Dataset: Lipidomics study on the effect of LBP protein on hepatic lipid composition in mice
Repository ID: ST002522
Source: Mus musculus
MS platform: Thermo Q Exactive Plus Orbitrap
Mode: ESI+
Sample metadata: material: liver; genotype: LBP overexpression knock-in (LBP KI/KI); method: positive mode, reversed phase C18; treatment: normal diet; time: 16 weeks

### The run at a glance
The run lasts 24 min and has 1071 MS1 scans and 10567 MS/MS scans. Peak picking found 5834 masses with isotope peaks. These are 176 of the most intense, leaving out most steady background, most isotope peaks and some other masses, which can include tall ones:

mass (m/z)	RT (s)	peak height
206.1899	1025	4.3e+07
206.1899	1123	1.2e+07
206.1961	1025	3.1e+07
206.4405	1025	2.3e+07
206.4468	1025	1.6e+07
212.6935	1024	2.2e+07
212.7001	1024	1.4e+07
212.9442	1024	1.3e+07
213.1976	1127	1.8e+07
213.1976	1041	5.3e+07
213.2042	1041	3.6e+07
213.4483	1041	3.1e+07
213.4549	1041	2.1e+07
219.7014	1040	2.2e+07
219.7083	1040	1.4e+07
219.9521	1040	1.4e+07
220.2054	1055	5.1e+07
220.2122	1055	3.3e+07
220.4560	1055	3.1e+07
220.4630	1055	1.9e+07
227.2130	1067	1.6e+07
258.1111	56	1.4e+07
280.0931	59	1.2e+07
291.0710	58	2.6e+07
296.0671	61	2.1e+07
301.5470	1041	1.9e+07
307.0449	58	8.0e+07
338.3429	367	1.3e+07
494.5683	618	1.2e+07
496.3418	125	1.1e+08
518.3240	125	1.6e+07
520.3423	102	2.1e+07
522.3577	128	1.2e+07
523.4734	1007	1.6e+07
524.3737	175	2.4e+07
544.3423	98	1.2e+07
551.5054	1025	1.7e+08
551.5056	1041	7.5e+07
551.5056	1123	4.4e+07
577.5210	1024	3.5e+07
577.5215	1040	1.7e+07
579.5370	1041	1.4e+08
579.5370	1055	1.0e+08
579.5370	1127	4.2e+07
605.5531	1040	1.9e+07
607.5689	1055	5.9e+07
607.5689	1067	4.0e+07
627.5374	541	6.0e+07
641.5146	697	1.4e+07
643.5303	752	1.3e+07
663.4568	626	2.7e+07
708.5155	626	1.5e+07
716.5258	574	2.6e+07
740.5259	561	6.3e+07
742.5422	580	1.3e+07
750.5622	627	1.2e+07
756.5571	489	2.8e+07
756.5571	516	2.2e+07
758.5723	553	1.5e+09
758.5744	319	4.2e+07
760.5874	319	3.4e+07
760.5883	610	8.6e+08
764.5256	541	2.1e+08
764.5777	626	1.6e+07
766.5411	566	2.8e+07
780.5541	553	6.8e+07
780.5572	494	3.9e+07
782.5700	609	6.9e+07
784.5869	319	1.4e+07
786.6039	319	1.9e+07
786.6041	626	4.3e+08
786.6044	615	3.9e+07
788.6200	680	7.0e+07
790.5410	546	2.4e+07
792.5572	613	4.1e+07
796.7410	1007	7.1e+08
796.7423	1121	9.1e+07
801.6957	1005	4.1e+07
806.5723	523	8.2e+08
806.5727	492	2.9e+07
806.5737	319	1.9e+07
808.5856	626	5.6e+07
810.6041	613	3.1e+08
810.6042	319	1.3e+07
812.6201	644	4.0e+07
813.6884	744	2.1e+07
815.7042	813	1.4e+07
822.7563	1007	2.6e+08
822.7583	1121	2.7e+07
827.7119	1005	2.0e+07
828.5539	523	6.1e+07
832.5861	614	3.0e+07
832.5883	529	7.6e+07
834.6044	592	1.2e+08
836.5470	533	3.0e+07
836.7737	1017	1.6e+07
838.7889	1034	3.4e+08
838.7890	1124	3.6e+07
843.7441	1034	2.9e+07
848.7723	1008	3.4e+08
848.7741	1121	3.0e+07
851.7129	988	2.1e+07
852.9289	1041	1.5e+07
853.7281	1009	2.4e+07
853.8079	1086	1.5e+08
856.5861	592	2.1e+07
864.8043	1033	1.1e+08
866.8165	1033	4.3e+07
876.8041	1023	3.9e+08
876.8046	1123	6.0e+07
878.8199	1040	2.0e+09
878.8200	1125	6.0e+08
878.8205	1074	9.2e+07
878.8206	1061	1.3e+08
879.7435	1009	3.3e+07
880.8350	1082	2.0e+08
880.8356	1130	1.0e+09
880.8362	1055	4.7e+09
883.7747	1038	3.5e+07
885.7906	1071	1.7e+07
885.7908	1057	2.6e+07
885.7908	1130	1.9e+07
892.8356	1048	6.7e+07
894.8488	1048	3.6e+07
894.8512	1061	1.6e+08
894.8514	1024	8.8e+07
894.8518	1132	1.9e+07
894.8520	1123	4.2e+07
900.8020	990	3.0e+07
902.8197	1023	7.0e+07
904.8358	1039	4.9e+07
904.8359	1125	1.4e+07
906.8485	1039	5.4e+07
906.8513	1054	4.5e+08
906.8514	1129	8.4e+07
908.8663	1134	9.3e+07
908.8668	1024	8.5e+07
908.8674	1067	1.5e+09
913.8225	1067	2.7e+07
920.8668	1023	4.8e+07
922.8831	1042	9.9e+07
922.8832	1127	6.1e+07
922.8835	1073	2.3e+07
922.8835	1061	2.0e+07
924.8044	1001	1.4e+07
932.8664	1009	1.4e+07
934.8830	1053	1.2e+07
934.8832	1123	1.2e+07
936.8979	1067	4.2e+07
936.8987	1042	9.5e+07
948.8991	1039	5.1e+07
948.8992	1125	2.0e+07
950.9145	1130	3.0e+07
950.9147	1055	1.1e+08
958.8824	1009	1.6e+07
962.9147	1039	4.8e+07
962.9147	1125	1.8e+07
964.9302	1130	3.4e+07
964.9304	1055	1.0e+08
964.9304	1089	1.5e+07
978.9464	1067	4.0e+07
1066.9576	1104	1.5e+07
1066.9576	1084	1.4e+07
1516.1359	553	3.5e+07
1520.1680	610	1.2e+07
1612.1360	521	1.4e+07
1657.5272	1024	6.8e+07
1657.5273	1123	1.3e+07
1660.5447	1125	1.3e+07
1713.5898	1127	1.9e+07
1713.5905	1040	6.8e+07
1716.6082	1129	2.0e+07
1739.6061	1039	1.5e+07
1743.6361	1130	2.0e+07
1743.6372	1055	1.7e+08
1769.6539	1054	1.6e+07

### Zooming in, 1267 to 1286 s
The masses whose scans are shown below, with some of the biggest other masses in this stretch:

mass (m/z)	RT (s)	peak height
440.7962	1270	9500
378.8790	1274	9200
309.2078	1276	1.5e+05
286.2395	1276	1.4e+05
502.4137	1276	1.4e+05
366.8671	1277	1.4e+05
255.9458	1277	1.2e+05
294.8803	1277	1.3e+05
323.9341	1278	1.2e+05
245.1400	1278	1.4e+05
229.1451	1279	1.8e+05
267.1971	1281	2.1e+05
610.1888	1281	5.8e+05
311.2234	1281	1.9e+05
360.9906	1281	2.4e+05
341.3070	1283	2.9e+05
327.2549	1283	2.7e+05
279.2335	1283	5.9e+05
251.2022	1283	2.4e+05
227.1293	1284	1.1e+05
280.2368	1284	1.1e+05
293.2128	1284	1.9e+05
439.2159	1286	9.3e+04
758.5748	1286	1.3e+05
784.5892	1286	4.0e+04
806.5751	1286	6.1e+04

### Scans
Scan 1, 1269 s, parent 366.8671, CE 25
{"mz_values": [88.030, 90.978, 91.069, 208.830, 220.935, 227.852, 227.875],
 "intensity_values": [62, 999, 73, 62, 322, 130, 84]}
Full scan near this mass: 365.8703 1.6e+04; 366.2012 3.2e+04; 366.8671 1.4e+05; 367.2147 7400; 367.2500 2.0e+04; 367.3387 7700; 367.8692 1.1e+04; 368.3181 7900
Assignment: Likely inorganic or metal-containing ion. Confidence 0.65.

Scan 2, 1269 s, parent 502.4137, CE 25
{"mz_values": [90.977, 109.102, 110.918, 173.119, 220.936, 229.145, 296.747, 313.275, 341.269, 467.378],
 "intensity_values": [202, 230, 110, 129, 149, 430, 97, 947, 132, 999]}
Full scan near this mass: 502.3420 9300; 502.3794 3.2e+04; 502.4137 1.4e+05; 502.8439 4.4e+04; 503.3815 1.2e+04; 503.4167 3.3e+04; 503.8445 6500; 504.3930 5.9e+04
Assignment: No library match. No formula scored well. Losses from the precursor: H2O + NH3 to 467.378. By mass alone: 109.102 C8H13+.

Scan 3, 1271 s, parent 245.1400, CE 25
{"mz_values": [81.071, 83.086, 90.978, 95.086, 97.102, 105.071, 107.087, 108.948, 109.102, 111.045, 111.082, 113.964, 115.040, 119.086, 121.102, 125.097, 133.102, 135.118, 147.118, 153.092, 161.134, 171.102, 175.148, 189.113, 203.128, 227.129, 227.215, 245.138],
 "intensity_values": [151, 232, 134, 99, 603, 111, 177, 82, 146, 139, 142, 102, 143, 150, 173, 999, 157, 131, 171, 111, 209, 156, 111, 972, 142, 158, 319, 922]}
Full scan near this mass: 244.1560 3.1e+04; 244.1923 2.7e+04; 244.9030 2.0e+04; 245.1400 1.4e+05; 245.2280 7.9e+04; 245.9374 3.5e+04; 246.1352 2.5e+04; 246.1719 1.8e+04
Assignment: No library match. No formula scored well. By mass alone: 135.118 C10H15+, 121.102 C9H13+, 115.040 C5H7O3+, 111.082 C7H11O+, 111.045 C6H7O2+, 109.102 C8H13+, 107.087 C8H11+, 97.102 C7H13+, 95.086 C7H11+, 83.086 C6H11+, 81.071 C6H9+. The spectrum may be mixed.

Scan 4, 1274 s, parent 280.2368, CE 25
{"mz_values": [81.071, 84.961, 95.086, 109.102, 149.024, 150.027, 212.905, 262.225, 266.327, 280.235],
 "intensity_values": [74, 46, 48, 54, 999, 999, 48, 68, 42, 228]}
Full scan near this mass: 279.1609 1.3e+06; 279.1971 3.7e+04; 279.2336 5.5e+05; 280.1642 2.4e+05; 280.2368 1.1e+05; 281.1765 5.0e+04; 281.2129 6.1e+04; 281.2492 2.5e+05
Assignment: The ion is C18H31O2+. What was isolated is the M+1 isotope of that ion. The spectrum may be mixed.

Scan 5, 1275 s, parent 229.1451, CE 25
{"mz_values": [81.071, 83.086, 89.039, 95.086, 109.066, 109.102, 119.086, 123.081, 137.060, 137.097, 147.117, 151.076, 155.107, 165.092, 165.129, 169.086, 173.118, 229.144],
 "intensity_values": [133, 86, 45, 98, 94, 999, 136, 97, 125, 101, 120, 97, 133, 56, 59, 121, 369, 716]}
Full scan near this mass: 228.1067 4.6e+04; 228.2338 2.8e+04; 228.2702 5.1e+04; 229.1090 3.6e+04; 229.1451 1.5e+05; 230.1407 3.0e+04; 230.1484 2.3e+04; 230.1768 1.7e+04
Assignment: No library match. Formula candidates: C12H21O4+ 0.55. The first would be C12H20O4 as [M+H]+. Under C12H21O4+: fragments: 173.118 C9H17O3+, 165.129 C11H17O+, 165.092 C10H13O2+, 155.107 C9H15O2+, 151.076 C9H11O2+, 147.117 C11H15+, 137.097 C9H13O+, 123.081 C8H11O+, 119.086 C9H11+, 109.102 C8H13+, 109.066 C7H9O+, 95.086 C7H11+, 89.039 C7H5+, 83.086 C6H11+, 81.071 C6H9+.

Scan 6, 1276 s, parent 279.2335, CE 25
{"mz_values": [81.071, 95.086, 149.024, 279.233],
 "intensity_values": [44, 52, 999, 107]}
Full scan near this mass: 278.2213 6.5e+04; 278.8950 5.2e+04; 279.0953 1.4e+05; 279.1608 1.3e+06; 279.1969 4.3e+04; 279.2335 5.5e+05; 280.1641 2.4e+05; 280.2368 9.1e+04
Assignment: The ion is C18H31O2+. Some main peaks are unassigned, so the spectrum may be mixed. The spectrum may be mixed.

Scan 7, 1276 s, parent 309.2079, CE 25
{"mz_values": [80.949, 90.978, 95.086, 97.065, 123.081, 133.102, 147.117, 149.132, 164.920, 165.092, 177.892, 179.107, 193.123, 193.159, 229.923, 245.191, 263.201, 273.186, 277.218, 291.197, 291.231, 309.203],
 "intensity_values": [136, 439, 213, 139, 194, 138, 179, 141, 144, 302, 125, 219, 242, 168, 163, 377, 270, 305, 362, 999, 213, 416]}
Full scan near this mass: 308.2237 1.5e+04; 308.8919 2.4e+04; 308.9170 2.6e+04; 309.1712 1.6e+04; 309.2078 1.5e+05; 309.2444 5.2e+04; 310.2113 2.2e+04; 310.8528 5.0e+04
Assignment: The ion is C18H29O4+. This ion alone may not settle the call. The spectrum may be mixed.

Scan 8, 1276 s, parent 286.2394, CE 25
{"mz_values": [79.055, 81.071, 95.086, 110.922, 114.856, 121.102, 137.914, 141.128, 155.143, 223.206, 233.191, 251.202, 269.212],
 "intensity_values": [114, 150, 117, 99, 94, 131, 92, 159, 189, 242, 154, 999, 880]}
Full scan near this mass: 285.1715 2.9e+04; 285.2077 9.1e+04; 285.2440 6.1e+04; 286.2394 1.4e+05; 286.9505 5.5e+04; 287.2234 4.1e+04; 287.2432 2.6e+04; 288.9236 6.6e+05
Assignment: C16H32NO3+; most likely C16H28O3 as [M+NH4]+. No structure assigned.

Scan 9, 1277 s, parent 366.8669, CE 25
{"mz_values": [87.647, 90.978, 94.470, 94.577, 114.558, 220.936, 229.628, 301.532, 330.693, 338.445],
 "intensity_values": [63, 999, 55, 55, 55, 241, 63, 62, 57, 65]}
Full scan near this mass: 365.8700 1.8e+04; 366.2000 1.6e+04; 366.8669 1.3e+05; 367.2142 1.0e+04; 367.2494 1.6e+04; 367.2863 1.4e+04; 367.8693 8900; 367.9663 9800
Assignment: Likely inorganic or metal-containing ion. A better scan would help confirm this. Confidence 0.78.

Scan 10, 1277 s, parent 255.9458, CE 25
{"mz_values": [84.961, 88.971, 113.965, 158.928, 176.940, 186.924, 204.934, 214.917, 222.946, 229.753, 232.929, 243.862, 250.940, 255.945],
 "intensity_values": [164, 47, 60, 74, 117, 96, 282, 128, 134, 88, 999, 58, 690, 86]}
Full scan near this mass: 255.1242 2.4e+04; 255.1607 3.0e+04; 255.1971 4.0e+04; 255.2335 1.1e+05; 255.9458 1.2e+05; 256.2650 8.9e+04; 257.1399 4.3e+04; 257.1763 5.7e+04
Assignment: Likely inorganic or metal-containing ion. Confidence 0.80. The spectrum may be mixed.

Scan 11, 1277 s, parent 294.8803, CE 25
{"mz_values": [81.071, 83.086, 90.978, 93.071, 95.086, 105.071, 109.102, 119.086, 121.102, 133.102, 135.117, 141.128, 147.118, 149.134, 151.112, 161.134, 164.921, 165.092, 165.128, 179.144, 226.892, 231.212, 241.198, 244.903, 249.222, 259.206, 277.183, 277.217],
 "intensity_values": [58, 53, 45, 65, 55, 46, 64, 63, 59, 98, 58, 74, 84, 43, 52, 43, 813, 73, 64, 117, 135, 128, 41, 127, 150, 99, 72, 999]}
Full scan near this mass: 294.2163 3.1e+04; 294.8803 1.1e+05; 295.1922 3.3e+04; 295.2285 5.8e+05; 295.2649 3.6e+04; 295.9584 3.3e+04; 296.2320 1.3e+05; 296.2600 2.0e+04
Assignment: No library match. No formula scored well. By mass alone: 93.071 C7H9+, 83.086 C6H11+, 81.071 C6H9+. The spectrum may be mixed.

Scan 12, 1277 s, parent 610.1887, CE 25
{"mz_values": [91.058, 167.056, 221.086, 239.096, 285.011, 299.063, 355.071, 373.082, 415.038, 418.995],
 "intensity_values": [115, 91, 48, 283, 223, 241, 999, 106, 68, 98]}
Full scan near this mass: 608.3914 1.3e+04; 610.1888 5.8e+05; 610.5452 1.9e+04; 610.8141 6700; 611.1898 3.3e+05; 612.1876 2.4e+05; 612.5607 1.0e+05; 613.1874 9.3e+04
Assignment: Likely siloxane background ion. Confidence 0.95.

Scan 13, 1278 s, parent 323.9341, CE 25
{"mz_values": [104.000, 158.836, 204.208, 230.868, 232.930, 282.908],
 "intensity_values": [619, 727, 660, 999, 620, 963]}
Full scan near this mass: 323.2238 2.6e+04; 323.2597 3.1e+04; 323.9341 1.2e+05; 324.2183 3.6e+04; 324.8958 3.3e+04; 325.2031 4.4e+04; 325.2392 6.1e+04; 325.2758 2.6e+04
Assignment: Likely inorganic or metal-containing ion. Confidence 0.65.

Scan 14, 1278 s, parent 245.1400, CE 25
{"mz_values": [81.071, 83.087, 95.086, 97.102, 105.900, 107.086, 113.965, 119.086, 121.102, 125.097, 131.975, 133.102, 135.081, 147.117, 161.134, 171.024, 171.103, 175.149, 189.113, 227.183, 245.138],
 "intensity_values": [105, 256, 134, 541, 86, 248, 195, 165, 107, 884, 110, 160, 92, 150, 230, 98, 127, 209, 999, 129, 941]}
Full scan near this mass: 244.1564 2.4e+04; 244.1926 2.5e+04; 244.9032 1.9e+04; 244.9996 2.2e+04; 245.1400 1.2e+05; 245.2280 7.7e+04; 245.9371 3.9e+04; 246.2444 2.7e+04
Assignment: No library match. No formula scored well. By mass alone: 171.103 C9H15O3+, 125.097 C8H13O+, 121.102 C9H13+, 107.086 C8H11+, 97.102 C7H13+, 95.086 C7H11+, 83.087 C6H11+, 81.071 C6H9+. The spectrum may be mixed.

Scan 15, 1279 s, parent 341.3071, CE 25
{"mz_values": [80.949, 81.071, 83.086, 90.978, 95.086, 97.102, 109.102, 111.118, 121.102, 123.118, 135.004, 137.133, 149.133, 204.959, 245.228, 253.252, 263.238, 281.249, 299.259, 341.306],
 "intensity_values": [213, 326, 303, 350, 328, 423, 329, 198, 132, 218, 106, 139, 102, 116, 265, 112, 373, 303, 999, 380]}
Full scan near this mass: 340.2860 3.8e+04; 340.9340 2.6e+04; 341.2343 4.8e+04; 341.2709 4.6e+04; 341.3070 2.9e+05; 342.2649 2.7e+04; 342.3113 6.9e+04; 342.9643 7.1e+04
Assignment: C21H41O3+; most likely C21H40O3 as [M+H]+. No structure assigned. Confidence 0.80.
Annotated peaks:
- 341.306: C21H41O3+ (precursor)
- 281.249: C18H33O2+
- 245.228: C18H29+
- 149.133: C11H17+
- 137.133: C10H17+
- 123.118: C9H15+
- 121.102: C9H13+
- 111.118: C8H15+
- 109.102: C8H13+
- 97.102: C7H13+
- 95.086: C7H11+
- 83.086: C6H11+
- 81.071: C6H9+

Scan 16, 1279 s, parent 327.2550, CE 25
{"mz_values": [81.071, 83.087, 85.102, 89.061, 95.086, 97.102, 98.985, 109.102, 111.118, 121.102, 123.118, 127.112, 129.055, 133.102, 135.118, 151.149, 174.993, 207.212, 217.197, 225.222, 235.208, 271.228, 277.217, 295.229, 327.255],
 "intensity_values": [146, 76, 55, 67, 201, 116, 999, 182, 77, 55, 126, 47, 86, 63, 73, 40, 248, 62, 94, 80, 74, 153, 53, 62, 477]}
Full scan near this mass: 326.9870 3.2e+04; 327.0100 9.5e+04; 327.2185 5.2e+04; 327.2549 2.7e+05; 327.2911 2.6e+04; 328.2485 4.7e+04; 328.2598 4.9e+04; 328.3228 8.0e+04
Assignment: The ion is C19H35O4+. A better scan would help confirm this. The spectrum may be mixed.

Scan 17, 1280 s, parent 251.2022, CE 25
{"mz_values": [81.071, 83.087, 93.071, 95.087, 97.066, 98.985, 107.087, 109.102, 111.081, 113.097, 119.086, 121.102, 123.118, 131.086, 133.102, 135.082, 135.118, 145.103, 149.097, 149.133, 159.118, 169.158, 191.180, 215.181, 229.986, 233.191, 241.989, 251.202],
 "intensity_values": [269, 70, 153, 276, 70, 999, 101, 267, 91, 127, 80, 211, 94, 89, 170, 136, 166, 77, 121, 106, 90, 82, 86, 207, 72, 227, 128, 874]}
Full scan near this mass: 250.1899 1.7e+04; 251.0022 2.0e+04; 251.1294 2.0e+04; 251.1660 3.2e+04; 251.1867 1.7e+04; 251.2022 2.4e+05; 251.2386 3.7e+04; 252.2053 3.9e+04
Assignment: The ion is C16H27O2+. Confidence 1.00.
Annotated peaks:
- 251.202: C16H27O2+ (precursor)
- 233.191: C16H25O+
- 215.181: C16H23+
- 191.180: C14H23+
- 149.133: C11H17+
- 149.097: C10H13O+
- 135.118: C10H15+
- 135.082: C9H11O+
- 133.102: C10H13+
- 131.086: C10H11+
- 123.118: C9H15+
- 121.102: C9H13+
- 119.086: C9H11+
- 113.097: C7H13O+
- 111.081: C7H11O+
- 109.102: C8H13+
- 107.087: C8H11+
- 97.066: C6H9O+
- 95.087: C7H11+
- 93.071: C7H9+
- 83.087: C6H11+
- 81.071: C6H9+

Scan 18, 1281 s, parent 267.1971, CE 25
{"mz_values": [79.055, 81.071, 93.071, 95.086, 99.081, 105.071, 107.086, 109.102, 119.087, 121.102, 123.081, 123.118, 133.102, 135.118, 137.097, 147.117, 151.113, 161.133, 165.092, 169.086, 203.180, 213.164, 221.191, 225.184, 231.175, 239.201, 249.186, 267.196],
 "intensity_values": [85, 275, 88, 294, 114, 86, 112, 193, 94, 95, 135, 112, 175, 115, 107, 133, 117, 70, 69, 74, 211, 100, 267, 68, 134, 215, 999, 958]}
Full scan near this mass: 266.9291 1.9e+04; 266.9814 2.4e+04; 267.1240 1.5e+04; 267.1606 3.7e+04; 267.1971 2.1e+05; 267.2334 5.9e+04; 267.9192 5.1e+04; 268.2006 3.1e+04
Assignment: The ion is C16H27O3+. Confidence 1.00.
Annotated peaks:
- 267.196: C16H27O3+ (precursor)
- 231.175: C16H23O+
- 203.180: C15H23+
- 165.092: C10H13O2+
- 151.113: C10H15O+
- 147.117: C11H15+
- 137.097: C9H13O+
- 135.118: C10H15+
- 133.102: C10H13+
- 123.118: C9H15+
- 123.081: C8H11O+
- 121.102: C9H13+
- 119.087: C9H11+
- 109.102: C8H13+
- 107.086: C8H11+
- 105.071: C8H9+
- 99.081: C6H11O+
- 95.086: C7H11+
- 93.071: C7H9+
- 81.071: C6H9+
- 79.055: C6H7+

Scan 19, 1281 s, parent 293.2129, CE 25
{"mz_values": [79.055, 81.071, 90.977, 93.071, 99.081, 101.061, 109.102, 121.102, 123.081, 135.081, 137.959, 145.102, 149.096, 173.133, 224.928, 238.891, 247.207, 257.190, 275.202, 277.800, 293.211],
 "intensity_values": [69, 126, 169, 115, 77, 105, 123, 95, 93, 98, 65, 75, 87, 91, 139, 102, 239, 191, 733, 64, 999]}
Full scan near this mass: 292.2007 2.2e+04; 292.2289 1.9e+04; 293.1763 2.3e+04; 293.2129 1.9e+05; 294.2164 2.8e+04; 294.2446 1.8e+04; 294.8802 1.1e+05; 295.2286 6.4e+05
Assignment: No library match. No formula scored well. By mass alone: 121.102 C9H13+, 109.102 C8H13+, 101.061 C5H9O2+, 99.081 C6H11O+, 93.071 C7H9+, 81.071 C6H9+, 79.055 C6H7+.

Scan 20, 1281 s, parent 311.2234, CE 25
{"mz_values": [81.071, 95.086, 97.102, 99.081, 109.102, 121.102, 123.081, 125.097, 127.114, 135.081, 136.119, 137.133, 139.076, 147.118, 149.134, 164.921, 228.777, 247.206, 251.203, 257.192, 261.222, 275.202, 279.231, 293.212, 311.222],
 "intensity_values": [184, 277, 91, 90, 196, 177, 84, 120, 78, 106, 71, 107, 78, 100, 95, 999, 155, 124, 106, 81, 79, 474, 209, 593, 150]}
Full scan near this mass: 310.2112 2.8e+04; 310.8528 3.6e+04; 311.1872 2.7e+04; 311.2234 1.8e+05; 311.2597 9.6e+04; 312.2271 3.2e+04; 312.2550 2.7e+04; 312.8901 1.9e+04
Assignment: The ion is C18H31O4+. The spectrum may be mixed.

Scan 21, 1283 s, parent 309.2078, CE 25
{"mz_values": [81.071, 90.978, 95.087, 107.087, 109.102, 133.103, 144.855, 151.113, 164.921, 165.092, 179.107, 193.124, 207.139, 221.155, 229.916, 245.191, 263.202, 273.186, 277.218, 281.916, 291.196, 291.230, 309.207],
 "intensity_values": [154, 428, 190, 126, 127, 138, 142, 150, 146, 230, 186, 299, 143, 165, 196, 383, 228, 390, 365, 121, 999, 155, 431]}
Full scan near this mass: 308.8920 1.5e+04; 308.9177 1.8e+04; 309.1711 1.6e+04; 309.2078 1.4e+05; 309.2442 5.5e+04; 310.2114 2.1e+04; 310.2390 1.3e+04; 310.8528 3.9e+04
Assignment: The ion is C18H29O4+. The spectrum may be mixed.

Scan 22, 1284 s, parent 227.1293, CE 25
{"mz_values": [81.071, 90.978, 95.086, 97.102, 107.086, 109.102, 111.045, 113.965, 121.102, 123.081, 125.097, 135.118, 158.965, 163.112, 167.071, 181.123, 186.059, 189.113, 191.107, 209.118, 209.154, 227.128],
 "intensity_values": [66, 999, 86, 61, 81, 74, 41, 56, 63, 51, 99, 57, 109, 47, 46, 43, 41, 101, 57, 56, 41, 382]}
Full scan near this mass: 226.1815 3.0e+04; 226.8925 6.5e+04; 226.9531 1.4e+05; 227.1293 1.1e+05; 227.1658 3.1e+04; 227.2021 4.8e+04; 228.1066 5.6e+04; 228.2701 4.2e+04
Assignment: Tentative composition C12H19O4+. Some main peaks are unassigned, so the spectrum may be mixed. The spectrum may be mixed.

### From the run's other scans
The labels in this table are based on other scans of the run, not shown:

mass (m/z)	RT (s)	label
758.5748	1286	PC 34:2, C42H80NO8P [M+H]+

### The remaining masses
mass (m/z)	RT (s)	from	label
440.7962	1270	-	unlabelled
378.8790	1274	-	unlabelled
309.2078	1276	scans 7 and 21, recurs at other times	probably C18H29O4+ (the spectrum may be mixed) (perhaps background, or a peak's tail)
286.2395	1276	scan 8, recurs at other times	probably C16H28O3 [M+NH4]+ (perhaps background, or a peak's tail)
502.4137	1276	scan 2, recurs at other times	unlabelled (perhaps background, or a peak's tail)
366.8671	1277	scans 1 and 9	probably an inorganic or metal-containing ion
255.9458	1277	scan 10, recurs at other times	probably an inorganic or metal-containing ion (perhaps background, or a peak's tail)
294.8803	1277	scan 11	unlabelled
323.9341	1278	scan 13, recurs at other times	probably an inorganic or metal-containing ion (perhaps background, or a peak's tail)
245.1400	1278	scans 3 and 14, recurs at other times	unlabelled (perhaps background, or a peak's tail)
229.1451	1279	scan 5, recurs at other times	unlabelled (perhaps background, or a peak's tail)
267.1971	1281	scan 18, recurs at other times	C16H27O3+ (perhaps background, or a peak's tail)
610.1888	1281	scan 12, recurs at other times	probably a siloxane background ion (perhaps background, or a peak's tail)
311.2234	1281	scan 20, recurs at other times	probably C18H31O4+ (the spectrum may be mixed) (perhaps background, or a peak's tail)
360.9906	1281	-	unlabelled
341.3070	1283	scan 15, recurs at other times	probably C21H40O3 [M+H]+ (perhaps background, or a peak's tail)
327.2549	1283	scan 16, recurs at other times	probably C19H35O4+ (the spectrum may be mixed) (perhaps background, or a peak's tail)
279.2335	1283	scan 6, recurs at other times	probably C18H31O2+ (the spectrum may be mixed) (perhaps background, or a peak's tail)
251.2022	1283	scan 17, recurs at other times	C16H27O2+ (perhaps background, or a peak's tail)
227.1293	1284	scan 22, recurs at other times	tentatively C12H19O4+ (the spectrum may be mixed) (perhaps background, or a peak's tail)
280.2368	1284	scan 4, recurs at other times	perhaps an isotope peak of C18H31O2+ (perhaps background, or a peak's tail)
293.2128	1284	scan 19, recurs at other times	unlabelled (perhaps background, or a peak's tail)
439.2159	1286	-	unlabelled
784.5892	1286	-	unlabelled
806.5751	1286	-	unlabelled